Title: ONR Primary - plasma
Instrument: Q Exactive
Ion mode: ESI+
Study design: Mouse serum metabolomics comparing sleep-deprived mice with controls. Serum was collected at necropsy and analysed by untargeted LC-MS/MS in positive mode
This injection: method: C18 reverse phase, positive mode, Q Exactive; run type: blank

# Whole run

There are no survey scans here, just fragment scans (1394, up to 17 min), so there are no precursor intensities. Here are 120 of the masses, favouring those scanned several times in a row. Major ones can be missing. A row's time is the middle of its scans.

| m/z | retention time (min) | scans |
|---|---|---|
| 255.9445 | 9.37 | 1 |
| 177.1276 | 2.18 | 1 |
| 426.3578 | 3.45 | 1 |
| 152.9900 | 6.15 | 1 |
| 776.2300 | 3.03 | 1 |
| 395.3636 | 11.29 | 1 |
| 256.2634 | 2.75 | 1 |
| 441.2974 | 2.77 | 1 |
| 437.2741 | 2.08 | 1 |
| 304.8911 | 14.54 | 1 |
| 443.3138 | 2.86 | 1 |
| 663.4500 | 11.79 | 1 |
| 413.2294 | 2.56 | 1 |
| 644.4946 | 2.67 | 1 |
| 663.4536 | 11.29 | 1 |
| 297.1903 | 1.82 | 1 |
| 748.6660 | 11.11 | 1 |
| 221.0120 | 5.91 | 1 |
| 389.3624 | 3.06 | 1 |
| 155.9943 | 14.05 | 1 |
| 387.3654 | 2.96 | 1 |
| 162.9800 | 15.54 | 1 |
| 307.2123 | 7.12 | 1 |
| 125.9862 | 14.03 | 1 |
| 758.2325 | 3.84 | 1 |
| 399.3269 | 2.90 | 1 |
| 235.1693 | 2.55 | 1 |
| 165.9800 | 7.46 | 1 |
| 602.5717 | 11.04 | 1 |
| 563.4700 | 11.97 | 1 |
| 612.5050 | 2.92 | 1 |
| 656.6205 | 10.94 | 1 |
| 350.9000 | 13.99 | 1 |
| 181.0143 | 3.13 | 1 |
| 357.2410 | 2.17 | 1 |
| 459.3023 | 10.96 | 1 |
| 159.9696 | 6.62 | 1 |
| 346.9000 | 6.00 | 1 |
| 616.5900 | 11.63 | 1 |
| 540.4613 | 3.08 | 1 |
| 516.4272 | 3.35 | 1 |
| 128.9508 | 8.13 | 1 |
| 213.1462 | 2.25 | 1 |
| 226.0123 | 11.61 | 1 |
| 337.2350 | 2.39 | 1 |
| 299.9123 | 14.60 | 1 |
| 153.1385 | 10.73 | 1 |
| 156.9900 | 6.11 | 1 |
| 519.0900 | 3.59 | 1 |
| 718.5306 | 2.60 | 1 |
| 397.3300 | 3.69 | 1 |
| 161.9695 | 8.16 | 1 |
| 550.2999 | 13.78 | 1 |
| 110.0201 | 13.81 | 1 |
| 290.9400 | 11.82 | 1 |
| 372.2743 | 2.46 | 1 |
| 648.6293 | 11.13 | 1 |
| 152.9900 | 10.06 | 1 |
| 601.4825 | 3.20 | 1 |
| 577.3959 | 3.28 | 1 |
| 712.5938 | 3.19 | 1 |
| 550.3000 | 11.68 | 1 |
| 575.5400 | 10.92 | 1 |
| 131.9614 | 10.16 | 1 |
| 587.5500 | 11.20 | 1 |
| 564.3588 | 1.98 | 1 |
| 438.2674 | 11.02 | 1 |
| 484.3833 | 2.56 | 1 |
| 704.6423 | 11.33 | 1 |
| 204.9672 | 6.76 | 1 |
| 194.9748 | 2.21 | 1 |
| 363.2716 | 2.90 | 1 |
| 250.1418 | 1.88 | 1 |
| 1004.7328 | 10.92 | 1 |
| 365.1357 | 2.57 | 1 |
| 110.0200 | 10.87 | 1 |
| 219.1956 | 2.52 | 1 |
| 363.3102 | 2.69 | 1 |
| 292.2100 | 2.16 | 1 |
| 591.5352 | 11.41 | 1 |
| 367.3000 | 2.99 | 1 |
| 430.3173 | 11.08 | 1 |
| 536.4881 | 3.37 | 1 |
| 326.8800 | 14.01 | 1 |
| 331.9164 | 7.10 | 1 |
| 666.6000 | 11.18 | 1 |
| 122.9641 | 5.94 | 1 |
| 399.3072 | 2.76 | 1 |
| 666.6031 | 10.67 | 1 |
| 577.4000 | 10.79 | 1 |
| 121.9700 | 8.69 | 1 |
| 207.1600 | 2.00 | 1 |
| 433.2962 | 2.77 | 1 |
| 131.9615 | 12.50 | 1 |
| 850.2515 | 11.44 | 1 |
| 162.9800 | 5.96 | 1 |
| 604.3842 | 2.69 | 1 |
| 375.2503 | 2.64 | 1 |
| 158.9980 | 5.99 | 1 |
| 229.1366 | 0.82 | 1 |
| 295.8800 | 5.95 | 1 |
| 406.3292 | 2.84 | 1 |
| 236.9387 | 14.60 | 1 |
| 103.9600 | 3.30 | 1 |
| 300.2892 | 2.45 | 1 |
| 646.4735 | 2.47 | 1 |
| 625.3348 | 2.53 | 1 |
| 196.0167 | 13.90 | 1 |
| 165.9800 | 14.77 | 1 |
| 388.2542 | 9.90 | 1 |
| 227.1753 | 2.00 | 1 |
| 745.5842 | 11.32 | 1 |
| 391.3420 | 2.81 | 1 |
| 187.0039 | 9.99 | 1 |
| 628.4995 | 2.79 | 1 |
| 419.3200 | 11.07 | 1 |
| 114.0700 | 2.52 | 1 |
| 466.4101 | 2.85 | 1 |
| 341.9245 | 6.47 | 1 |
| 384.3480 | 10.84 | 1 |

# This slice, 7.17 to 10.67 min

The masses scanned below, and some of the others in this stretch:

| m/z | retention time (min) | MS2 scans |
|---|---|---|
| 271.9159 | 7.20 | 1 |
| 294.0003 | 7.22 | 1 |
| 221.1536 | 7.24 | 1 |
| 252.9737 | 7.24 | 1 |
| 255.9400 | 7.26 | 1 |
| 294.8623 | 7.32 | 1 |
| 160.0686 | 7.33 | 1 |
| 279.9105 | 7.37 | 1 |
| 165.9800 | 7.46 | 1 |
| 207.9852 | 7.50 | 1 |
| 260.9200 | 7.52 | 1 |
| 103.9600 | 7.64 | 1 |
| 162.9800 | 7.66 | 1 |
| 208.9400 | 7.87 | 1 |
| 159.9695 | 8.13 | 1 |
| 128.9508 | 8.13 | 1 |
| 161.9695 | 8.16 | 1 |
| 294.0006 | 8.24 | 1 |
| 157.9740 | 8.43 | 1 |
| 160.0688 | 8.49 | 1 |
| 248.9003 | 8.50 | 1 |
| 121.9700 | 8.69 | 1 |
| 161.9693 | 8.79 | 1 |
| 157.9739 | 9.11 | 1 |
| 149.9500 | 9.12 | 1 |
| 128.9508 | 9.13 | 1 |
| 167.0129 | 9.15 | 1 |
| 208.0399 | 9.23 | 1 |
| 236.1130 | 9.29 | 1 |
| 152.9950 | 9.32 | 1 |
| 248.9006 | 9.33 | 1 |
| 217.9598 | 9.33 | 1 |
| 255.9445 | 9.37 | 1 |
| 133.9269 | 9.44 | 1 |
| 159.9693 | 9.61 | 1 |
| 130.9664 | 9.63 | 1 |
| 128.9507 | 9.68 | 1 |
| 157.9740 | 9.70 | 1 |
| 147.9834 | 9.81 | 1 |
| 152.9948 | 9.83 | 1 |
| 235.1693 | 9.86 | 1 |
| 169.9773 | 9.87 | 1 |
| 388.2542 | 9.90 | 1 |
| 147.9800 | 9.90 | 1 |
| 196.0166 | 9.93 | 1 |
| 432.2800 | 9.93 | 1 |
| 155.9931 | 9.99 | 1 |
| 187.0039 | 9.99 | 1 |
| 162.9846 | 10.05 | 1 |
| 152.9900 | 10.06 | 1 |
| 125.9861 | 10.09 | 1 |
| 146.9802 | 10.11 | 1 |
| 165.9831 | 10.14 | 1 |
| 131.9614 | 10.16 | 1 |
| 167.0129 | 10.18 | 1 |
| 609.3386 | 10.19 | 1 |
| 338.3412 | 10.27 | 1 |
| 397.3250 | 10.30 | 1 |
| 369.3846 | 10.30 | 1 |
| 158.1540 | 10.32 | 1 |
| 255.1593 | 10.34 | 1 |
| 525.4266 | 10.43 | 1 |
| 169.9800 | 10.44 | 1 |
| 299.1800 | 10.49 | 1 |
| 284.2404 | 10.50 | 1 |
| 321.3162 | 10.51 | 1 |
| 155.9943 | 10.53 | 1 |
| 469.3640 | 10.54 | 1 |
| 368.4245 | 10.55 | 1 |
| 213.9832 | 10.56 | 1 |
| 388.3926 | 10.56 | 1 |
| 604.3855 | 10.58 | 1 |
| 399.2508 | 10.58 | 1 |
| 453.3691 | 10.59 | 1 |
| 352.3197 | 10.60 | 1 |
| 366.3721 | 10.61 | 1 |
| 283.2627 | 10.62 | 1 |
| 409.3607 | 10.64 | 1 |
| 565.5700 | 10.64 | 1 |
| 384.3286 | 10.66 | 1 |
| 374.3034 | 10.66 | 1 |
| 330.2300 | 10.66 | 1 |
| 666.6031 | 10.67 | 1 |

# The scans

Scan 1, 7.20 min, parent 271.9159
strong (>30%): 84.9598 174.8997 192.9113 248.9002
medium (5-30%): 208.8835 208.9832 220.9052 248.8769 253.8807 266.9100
Reads as inorganic or metal-containing ion.

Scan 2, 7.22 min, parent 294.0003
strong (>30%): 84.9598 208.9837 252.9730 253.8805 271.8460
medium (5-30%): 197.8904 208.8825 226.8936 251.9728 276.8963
Reads as inorganic or metal-containing ion.

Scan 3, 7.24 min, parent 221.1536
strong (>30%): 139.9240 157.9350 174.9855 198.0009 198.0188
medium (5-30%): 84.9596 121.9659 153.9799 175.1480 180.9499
Best ion formula, uncertain: C14H21O2+. The call may need more than this one scan. Some main peaks are unassigned, so the spectrum may be mixed.

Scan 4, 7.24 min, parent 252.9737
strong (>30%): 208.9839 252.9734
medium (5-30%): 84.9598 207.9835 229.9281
Reads as inorganic or metal-containing ion.

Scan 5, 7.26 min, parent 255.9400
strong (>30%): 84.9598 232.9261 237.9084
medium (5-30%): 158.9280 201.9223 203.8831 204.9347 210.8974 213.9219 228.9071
Reads as inorganic or metal-containing ion.

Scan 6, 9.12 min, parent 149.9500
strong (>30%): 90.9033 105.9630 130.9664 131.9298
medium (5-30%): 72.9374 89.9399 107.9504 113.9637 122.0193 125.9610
Reads as inorganic or metal-containing ion.

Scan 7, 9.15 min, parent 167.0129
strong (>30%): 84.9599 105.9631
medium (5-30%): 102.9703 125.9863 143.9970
Reads as inorganic or metal-containing ion.

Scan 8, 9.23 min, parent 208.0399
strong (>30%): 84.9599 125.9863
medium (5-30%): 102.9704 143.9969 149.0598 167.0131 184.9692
Probably not a sample metabolite as such: calcium adduct ion, CaC7H10N3O2+.

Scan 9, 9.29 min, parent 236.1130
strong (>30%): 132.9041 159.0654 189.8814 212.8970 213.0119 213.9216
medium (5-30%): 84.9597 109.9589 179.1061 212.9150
Composition C9H18NO6+; not identified further. Some main peaks are unassigned, so the spectrum may be mixed.

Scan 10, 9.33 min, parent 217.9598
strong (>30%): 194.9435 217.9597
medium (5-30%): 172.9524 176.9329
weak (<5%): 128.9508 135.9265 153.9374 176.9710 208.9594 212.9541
Reads as inorganic or metal-containing ion.

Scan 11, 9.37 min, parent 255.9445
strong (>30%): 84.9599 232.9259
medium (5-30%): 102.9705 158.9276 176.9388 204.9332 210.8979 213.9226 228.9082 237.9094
Reads as inorganic or metal-containing ion.

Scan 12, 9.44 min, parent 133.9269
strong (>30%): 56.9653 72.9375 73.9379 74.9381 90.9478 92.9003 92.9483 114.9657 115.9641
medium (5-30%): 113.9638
Reads as inorganic or metal-containing ion.

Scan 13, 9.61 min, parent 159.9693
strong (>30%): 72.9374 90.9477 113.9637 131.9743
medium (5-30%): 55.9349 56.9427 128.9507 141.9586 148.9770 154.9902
Reads as inorganic or metal-containing ion.

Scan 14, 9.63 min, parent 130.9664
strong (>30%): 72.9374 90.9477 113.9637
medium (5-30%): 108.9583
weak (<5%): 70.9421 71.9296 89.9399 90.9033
Reads as inorganic or metal-containing ion.

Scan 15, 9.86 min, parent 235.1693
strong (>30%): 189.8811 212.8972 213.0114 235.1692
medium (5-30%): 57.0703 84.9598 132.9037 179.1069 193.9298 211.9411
Best ion formula, uncertain: C15H23O2+. The call may need more than this one scan. Some main peaks are unassigned, so the spectrum may be mixed.

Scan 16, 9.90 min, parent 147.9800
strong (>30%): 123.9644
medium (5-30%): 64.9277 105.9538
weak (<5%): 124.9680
Reads as inorganic or metal-containing ion.

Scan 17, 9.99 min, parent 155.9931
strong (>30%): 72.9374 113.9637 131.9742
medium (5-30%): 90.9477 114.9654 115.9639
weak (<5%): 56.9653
Reads as inorganic or metal-containing ion.

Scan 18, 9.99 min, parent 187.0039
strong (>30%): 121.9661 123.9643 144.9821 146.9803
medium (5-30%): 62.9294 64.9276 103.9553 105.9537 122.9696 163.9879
Reads as inorganic or metal-containing ion.

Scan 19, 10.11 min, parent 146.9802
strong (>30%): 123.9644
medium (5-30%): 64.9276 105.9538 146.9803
Probably not a sample metabolite as such: magnesium adduct ion, MgC2H4N2O2Cl+.

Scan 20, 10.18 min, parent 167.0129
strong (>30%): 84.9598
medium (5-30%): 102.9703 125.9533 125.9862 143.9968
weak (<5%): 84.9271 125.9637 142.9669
Reads as inorganic or metal-containing ion.

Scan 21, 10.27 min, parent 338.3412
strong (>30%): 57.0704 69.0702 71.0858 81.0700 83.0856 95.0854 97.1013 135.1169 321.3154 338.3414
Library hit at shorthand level: FA 22:1 amide | C22H43NO | [M+H]+.
Peaks:
338.3414 C22H44NO+ (precursor)
321.3154 C22H41O+
135.1169 C10H15+
97.1013 C7H13+
95.0854 C7H11+
83.0856 C6H11+
81.0700 C6H9+
71.0858 C5H11+
69.0702 C5H9+
57.0704 C4H9+

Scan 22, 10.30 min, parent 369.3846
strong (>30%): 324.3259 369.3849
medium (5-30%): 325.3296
[M+H]+ of C23H48N2O; a weak lead is Stearamidopropyl dimethylamine, CCCCCCCCCCCCCCCCCC(=O)NCCCN(C)C or something close to it.
Possible structures for C23H48N2O [M+H]+ (probability):
Stearamidopropyl dimethylamine, CCCCCCCCCCCCCCCCCC(=O)NCCCN(C)C (0.46)
N-[3-(dimethylamino)propyl]-16-methylheptadecanamide, CC(C)CCCCCCCCCCCCCCC(=O)NCCCN(C)C (0.03)
something else (0.51)
Peaks:
369.3849 C23H49N2O+ (precursor)
324.3259 C21H42NO+

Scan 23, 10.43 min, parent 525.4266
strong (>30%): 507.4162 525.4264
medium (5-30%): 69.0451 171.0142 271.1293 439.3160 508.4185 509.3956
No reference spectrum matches. Ranked ion formulas (unconfirmed): C30H57N2O5+ 0.79. The first would be C30H56N2O5 as [M+H]+. If C30H57N2O5+: peaks explained: 509.3956 C29H53N2O5+, 507.4162 C30H55N2O4+, 439.3160 C24H43N2O5+, 271.1293 C12H19N2O5+, 69.0451 C3H5N2+. Neutral losses: H2O to 507.4162.

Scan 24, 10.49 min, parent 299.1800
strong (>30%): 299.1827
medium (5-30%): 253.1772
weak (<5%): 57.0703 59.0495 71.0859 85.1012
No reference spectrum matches. No formula scored well. Small ions: 85.1012 C6H13+, 71.0859 C5H11+, 59.0495 C3H7O+, 57.0703 C4H9+.

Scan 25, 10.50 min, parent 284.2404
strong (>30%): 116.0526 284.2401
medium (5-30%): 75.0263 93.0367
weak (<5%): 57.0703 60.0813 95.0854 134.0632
Best ion formula, uncertain: C17H34NS+.
Peaks:
284.2401 C17H34NS+ (precursor)
116.0526 C5H10NS+
95.0854 C7H11+
75.0263 C3H7S+
60.0813 C3H10N+
57.0703 C4H9+

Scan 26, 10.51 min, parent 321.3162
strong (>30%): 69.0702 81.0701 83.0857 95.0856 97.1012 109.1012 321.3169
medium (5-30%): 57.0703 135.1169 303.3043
Likely formula C22H42O2 ([M+H-H2O]+, ion C22H41O+).
Peaks:
321.3169 C22H41O+ (precursor)
303.3043 C22H39+
135.1169 C10H15+
109.1012 C8H13+
97.1012 C7H13+
95.0856 C7H11+
83.0857 C6H11+
81.0701 C6H9+
69.0702 C5H9+
57.0703 C4H9+

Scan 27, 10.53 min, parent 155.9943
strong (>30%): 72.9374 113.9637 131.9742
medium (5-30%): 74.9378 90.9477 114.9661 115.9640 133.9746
Reads as inorganic or metal-containing ion.

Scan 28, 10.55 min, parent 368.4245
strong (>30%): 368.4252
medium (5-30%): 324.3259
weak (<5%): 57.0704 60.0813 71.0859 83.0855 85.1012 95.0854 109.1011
Best ion formula, uncertain: C25H54N+.

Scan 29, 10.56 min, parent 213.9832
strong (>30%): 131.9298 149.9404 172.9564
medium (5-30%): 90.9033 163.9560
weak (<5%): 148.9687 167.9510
Reads as inorganic or metal-containing ion.

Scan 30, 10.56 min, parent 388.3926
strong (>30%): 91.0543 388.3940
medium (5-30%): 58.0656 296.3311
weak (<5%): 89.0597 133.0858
N-Benzyldimethylstearyl ammonium, CCCCCCCCCCCCCCCCCC[N+](C)(C)Cc1ccccc1 or a close isomer (C27H50N, [M]+). Likely class: Benzene and substituted derivatives.
Peaks:
388.3940 C27H50N+ (precursor)
296.3311 C20H42N+
91.0543 C7H7+
58.0656 C3H8N+

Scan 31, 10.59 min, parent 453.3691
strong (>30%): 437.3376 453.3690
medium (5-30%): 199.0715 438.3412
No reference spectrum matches. Ranked ion formulas (unconfirmed): C26H49N2O4+ 0.80. The first would be C26H48N2O4 as [M+H]+. If C26H49N2O4+: fragment formulas: 437.3376 C25H45N2O4+, 199.0715 C8H11N2O4+.

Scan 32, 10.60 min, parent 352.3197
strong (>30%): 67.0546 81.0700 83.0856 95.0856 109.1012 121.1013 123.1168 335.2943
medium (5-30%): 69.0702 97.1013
Composition C22H42NO2+; not identified further.
Peaks:
335.2943 C22H39O2+
123.1168 C9H15+
121.1013 C9H13+
109.1012 C8H13+
97.1013 C7H13+
95.0856 C7H11+
83.0856 C6H11+
81.0700 C6H9+
69.0702 C5H9+
67.0546 C5H7+

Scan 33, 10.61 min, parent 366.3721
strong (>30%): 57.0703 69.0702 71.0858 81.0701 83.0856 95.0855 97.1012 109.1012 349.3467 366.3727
Likely formula C24H47NO ([M+H]+, ion C24H48NO+). Likely class: Fatty Acyls.
Peaks:
366.3727 C24H48NO+ (precursor)
349.3467 C24H45O+
109.1012 C8H13+
97.1012 C7H13+
95.0855 C7H11+
83.0856 C6H11+
81.0701 C6H9+
71.0858 C5H11+
69.0702 C5H9+
57.0703 C4H9+

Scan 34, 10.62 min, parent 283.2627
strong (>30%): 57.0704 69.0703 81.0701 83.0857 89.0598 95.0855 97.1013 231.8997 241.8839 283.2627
Composition C18H35O2+; not identified further.
Peaks:
283.2627 C18H35O2+ (precursor)
97.1013 C7H13+
95.0855 C7H11+
83.0857 C6H11+
81.0701 C6H9+
69.0703 C5H9+
57.0704 C4H9+

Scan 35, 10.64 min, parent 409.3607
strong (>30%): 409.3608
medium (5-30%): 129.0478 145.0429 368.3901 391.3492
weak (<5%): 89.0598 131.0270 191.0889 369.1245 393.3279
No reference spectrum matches. No formula scored well. Small ions: 89.0598 C4H9O2+.

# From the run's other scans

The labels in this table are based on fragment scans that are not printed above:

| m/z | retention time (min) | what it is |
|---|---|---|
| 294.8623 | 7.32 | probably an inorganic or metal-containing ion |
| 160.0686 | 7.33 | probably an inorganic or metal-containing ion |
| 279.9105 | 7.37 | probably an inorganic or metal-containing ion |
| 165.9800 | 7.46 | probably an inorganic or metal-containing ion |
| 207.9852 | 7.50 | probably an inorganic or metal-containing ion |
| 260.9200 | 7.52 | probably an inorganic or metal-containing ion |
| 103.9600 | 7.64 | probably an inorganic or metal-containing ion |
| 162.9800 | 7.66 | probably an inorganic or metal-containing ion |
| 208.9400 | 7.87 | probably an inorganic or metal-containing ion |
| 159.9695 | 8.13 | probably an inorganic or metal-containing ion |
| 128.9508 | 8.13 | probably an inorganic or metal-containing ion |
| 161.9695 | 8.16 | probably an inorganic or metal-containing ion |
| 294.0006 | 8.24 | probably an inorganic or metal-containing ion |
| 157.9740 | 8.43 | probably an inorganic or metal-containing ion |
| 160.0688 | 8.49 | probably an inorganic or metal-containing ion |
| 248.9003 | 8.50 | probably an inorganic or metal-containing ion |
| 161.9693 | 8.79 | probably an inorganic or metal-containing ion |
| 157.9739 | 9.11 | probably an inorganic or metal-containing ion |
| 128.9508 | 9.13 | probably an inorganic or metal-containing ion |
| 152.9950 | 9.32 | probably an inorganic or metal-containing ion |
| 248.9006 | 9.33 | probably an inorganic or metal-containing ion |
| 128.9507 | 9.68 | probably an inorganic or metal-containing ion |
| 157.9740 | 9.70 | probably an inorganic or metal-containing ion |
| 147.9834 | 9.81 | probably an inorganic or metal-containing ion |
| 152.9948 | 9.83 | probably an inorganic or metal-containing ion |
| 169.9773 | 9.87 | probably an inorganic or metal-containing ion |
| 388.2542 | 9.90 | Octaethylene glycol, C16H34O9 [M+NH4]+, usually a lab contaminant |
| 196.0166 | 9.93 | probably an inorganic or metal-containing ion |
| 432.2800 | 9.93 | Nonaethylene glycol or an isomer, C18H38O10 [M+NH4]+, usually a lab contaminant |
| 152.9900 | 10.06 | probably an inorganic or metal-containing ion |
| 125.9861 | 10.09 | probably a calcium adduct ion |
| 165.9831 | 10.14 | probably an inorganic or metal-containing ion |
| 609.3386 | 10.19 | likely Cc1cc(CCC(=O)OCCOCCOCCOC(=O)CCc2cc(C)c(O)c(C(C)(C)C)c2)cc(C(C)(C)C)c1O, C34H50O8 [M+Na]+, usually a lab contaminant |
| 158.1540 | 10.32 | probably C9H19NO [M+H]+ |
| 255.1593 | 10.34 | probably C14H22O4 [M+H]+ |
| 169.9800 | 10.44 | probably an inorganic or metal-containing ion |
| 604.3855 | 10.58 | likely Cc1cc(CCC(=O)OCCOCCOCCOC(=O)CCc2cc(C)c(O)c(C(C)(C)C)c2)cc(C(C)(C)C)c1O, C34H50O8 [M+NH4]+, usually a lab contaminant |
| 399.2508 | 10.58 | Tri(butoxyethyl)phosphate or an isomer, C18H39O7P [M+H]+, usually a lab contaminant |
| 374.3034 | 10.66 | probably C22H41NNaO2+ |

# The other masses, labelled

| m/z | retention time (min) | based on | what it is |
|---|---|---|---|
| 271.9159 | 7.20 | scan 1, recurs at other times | probably an inorganic or metal-containing ion (perhaps background, or a peak's tail) |
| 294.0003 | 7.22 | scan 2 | probably an inorganic or metal-containing ion |
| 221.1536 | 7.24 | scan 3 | tentatively C14H21O2+ (the spectrum may be mixed) |
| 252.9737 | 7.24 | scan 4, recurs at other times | probably an inorganic or metal-containing ion (perhaps background, or a peak's tail) |
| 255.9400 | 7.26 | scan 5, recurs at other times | probably an inorganic or metal-containing ion (perhaps background, or a peak's tail) |
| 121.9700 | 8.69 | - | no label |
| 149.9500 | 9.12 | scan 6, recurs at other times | probably an inorganic or metal-containing ion (perhaps background, or a peak's tail) |
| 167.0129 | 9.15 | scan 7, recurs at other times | probably an inorganic or metal-containing ion (perhaps background, or a peak's tail) |
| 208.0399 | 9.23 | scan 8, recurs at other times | probably a calcium adduct ion (perhaps background, or a peak's tail) |
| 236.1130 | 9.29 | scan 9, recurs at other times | probably C9H18NO6+ (the spectrum may be mixed) (perhaps background, or a peak's tail) |
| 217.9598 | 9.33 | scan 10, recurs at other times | probably an inorganic or metal-containing ion (perhaps background, or a peak's tail) |
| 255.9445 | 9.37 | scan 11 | probably an inorganic or metal-containing ion |
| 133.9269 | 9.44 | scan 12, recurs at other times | probably an inorganic or metal-containing ion (perhaps background, or a peak's tail) |
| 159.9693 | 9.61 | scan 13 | probably an inorganic or metal-containing ion |
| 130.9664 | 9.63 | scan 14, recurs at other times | probably an inorganic or metal-containing ion (perhaps background, or a peak's tail) |
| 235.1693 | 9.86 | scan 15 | tentatively C15H23O2+ (the spectrum may be mixed) |
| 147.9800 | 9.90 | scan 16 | probably an inorganic or metal-containing ion |
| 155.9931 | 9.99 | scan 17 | probably an inorganic or metal-containing ion |
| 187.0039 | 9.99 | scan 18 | probably an inorganic or metal-containing ion |
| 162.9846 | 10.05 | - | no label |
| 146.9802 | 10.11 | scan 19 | probably a magnesium adduct ion |
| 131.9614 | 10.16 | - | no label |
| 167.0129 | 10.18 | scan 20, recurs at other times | probably an inorganic or metal-containing ion (perhaps background, or a peak's tail) |
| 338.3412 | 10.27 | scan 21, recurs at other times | putatively FA 22:1 amide, C22H43NO [M+H]+, usually a lab contaminant (perhaps background, or a peak's tail) |
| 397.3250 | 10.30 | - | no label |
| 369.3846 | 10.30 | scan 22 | tentatively Stearamidopropyl dimethylamine or an isomer, C23H48N2O [M+H]+, usually a lab contaminant |
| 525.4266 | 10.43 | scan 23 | no label |
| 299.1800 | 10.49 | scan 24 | no label |
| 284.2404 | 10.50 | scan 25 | tentatively C17H34NS+ |
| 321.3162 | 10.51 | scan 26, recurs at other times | probably C22H42O2 [M+H-H2O]+ (perhaps background, or a peak's tail) |
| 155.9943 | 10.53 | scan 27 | probably an inorganic or metal-containing ion |
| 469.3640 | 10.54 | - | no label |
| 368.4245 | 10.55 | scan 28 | tentatively C25H54N+ |
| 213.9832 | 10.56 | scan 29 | probably an inorganic or metal-containing ion |
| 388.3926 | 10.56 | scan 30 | N-Benzyldimethylstearyl ammonium or an isomer, C27H50N [M]+, usually a lab contaminant |
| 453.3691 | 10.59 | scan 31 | no label |
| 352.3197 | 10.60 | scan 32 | C22H42NO2+ |
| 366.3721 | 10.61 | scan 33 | probably C24H47NO [M+H]+ |
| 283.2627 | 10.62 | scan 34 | C18H35O2+ |
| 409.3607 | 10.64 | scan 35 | no label |
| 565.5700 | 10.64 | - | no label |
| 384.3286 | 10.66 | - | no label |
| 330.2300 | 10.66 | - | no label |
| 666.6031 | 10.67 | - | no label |